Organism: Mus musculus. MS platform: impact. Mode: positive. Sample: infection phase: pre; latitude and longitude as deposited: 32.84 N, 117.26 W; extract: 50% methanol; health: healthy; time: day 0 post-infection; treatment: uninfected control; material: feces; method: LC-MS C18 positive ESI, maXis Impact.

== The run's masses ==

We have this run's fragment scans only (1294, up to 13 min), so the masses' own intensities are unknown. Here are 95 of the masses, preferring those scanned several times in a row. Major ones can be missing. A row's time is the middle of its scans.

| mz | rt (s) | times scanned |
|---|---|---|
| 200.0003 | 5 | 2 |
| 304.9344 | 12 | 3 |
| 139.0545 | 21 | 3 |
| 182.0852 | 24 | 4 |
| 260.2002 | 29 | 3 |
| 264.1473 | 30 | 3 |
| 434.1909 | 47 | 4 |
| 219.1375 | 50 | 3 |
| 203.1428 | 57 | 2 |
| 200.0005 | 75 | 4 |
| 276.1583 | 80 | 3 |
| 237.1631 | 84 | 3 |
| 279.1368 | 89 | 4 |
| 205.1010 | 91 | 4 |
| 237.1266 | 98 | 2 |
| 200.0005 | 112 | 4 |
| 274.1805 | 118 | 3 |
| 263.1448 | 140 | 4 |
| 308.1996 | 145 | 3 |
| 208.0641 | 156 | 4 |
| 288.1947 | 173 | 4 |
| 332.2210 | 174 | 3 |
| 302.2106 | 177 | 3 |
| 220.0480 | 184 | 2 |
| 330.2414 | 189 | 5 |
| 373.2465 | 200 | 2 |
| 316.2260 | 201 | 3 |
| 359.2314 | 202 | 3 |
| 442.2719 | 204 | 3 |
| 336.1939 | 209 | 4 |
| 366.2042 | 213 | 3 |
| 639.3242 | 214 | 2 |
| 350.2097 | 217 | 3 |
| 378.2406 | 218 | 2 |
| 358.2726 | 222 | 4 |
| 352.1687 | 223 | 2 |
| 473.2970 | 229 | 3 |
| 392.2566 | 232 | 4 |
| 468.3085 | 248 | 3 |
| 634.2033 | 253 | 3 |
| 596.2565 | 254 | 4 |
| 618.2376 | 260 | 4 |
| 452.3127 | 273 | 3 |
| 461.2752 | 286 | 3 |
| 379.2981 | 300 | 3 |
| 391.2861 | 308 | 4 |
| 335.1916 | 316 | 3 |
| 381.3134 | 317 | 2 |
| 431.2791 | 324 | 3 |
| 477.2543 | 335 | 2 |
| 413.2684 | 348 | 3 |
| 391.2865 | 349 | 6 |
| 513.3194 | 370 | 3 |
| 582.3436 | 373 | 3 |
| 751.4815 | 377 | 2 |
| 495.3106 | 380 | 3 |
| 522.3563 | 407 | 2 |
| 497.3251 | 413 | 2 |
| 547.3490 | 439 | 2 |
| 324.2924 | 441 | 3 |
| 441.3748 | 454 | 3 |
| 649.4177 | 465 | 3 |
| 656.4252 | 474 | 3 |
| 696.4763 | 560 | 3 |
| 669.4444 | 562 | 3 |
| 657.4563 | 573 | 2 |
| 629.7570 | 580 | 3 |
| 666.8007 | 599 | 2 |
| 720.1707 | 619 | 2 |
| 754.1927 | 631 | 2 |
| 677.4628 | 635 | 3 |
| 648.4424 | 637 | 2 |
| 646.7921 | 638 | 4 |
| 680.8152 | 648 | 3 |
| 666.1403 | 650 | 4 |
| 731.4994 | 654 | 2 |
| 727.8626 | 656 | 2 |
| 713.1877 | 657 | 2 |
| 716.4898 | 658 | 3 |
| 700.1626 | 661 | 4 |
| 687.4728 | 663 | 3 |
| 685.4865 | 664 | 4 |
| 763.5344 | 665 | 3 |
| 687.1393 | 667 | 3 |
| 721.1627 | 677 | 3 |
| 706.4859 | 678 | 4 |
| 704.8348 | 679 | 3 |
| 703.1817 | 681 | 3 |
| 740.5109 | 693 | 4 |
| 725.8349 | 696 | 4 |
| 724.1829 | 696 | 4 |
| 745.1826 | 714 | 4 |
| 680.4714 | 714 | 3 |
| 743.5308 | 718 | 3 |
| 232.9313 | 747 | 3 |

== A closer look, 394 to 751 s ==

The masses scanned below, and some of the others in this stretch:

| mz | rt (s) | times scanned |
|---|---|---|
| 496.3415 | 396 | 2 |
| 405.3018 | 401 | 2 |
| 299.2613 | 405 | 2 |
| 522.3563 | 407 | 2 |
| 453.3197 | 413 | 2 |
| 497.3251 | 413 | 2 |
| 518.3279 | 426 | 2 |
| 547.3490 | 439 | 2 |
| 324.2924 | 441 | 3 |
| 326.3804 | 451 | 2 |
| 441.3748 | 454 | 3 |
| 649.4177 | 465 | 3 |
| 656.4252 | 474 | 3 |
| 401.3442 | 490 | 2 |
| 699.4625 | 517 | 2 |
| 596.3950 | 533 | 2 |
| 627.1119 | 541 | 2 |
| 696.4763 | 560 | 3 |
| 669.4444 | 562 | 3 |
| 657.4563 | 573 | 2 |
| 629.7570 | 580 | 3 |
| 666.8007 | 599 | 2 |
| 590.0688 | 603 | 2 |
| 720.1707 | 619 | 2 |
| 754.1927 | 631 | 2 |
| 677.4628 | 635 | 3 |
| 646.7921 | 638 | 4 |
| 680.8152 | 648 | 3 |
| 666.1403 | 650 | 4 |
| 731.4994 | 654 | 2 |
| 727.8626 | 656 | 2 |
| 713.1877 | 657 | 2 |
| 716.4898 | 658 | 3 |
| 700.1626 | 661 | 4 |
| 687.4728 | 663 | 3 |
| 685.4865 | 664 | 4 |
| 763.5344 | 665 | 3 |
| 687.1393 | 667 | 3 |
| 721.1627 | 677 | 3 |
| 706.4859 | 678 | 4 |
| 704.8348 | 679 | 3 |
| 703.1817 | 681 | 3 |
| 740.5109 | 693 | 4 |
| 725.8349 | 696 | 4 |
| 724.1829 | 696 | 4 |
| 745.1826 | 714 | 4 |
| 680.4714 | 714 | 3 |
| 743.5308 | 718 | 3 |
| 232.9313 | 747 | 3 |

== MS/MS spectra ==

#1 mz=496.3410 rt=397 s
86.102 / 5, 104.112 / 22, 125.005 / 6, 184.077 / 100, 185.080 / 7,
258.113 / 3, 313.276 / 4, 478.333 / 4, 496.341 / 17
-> Ion formula C24H51NO7P+; adduct and structure open. Likely class: Glycerophospholipids.
Peak formulas, by exact mass:
  496.341 C24H51NO7P+ precursor
  313.276 C19H37O3+
  184.077 C12H10NO+

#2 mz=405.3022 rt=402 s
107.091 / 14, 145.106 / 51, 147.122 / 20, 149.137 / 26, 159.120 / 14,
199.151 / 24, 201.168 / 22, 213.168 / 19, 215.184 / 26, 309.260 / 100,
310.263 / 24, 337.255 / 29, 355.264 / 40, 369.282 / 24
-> Ion formula C25H41O4+; adduct and structure open. A better scan would help confirm this.

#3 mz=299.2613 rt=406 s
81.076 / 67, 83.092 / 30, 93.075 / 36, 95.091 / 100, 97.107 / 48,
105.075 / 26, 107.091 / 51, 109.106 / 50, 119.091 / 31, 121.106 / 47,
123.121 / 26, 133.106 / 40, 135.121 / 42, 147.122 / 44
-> Ion formula C18H35O3+; adduct and structure open. A better scan would help confirm this. Much of the strong signal is not assigned to this ion.

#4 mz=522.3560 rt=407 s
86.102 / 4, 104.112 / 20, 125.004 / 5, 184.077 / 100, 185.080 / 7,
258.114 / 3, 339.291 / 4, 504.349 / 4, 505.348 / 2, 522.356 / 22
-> Ion formula C26H53NO7P+; adduct and structure open. Likely class: Glycerophospholipids.
Peak formulas, by exact mass:
  522.356 C26H53NO7P+ precursor
  184.077 C12H10NO+

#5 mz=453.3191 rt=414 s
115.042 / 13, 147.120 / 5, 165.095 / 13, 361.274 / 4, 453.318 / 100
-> Ion formula C24H46NaO6+; adduct and structure open. A better scan would help confirm this.

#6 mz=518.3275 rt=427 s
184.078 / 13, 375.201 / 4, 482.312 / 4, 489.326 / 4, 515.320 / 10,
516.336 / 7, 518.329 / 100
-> Tentative composition C26H49NO7P+. A better scan would help confirm this.

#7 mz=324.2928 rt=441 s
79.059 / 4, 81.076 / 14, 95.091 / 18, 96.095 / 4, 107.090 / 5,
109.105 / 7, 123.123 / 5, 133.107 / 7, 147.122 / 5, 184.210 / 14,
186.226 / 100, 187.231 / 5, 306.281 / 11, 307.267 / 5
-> Ion formula C20H38NO2+; adduct and structure open. Much of the strong signal is not assigned to this ion.

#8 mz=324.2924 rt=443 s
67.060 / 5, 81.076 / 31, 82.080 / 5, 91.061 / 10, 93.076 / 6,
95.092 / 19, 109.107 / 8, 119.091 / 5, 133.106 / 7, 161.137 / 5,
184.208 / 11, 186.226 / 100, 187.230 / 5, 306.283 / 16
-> Ion formula C20H38NO2+; adduct and structure open. Much of the strong signal is not assigned to this ion.

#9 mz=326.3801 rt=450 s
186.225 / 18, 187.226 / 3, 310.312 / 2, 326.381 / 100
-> [M]+ of C22H48N; probably Didecyl-dimethylammonium, CCCCCCCCCC[N+](C)(C)CCCCCCCCCC or a near isomer.

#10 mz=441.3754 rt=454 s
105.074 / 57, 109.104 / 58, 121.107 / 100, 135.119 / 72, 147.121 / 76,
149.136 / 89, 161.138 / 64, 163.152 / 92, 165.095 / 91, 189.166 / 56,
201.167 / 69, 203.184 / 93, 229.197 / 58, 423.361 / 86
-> Ion formula C30H49O2+; adduct and structure open. Much of the strong signal is not assigned to this ion.

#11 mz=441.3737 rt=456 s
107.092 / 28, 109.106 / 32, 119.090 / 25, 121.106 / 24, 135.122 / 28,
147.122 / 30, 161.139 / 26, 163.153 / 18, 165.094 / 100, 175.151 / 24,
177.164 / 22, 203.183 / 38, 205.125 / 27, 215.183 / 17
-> Tentative composition C30H49O2+. Much of the strong signal is not assigned to this ion.

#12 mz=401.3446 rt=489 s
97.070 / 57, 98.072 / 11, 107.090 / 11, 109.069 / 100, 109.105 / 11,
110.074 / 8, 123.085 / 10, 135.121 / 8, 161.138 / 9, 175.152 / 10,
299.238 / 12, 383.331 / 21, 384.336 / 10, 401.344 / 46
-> Likely formula C27H44O2 ([M+H]+, ion C27H45O2+). Much of the strong signal is not assigned to this ion.

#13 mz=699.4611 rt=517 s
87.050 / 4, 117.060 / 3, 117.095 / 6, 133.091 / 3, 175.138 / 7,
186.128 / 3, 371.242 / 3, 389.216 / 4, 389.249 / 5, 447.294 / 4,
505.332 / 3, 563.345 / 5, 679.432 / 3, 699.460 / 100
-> No formula scored well. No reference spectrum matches.

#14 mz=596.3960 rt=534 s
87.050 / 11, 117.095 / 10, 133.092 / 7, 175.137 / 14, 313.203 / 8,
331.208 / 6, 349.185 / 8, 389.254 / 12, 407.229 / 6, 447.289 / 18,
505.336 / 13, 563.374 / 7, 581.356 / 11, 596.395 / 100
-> Losses from the precursor: C3H9NO2 to 505.336. No formula scored well. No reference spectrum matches.

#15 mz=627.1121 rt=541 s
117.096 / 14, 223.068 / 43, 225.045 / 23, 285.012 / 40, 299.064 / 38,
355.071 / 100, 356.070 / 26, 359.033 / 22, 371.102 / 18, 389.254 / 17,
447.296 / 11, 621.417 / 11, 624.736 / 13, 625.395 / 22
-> Likely siloxane background ion.

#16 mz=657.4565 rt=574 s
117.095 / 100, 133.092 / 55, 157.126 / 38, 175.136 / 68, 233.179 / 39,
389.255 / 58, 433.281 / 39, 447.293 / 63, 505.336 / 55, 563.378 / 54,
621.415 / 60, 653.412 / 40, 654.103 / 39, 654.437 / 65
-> Tentative composition C34H66NaO10+. This spectrum alone may not be enough to confirm it. Much of the strong signal is not assigned to this ion.

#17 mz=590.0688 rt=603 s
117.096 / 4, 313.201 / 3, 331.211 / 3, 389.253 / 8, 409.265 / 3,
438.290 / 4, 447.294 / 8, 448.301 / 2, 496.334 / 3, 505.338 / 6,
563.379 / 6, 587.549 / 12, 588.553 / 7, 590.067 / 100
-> Likely inorganic or metal-containing ion. A better scan would help confirm this.

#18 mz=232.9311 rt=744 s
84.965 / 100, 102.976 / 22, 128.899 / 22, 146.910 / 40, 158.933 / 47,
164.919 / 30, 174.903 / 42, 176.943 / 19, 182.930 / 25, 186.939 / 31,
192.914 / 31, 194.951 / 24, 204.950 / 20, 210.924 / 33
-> Likely inorganic or metal-containing ion.

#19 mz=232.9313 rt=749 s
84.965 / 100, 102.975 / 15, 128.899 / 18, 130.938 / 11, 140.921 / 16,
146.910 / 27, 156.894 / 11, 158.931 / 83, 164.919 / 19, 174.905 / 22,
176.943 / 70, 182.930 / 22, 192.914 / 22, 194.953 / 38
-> Likely inorganic or metal-containing ion.

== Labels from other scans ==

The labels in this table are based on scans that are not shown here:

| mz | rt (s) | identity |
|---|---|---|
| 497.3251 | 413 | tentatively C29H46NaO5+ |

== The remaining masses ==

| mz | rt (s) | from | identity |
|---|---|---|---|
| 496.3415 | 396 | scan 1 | C24H51NO7P+ |
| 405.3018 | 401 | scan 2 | probably C25H41O4+ |
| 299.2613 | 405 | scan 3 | probably C18H35O3+ (the spectrum may be mixed) |
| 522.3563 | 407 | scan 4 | C26H53NO7P+ |
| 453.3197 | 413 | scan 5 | probably C24H46NaO6+ |
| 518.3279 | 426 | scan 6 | tentatively C26H49NO7P+ |
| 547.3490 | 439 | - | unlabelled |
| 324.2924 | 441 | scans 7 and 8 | probably C20H38NO2+ (the spectrum may be mixed) |
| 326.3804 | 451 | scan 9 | likely Didecyl-dimethylammonium or an isomer, C22H48N [M]+, usually a lab contaminant |
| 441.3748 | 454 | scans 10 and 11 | probably C30H49O2+ (the spectrum may be mixed) |
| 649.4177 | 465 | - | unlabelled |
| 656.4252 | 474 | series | likely an ethoxylated polymer, in a series with steps of C2H4O |
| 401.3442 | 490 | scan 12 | probably C27H44O2 [M+H]+ (the spectrum may be mixed) |
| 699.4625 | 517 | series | likely an ethoxylated polymer, in a series with steps of C2H4O |
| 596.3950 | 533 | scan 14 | unlabelled |
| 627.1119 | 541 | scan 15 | probably a siloxane background ion |
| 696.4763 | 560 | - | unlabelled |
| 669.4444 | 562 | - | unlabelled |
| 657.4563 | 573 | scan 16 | tentatively C34H66NaO10+ (the spectrum may be mixed), in a PEG-type series, so probably a contaminant |
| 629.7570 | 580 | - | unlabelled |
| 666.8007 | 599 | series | likely an ethoxylated polymer, in a series with steps of C2H4O |
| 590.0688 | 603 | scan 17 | probably an inorganic or metal-containing ion |
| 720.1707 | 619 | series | likely an ethoxylated polymer, in a series with steps of C2H4O |
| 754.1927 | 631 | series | likely an ethoxylated polymer, in a series with steps of C2H4O |
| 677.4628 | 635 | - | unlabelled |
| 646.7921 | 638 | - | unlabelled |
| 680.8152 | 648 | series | likely an ethoxylated polymer, in a series with steps of C2H4O |
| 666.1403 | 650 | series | likely an ethoxylated polymer, in a series with steps of C2H4O |
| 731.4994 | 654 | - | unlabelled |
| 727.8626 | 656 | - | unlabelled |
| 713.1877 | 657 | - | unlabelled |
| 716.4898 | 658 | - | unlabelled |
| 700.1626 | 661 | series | likely an ethoxylated polymer, in a series with steps of C2H4O |
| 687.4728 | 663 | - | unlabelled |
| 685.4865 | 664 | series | likely an ethoxylated polymer, in a series with steps of C2H4O |
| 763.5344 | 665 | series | likely an ethoxylated polymer, in a series with steps of C2H4O |
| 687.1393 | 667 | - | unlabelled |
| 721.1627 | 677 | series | likely an ethoxylated polymer, in a series with steps of C2H4O |
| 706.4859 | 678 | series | likely an ethoxylated polymer, in a series with steps of C2H4O |
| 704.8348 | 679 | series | likely an ethoxylated polymer, in a series with steps of C2H4O |
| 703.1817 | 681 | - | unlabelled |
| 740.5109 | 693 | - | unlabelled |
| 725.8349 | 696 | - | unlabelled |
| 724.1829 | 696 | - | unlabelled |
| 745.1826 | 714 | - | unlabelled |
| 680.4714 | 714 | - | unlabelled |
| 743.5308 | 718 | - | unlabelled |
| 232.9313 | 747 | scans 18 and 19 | probably an inorganic or metal-containing ion |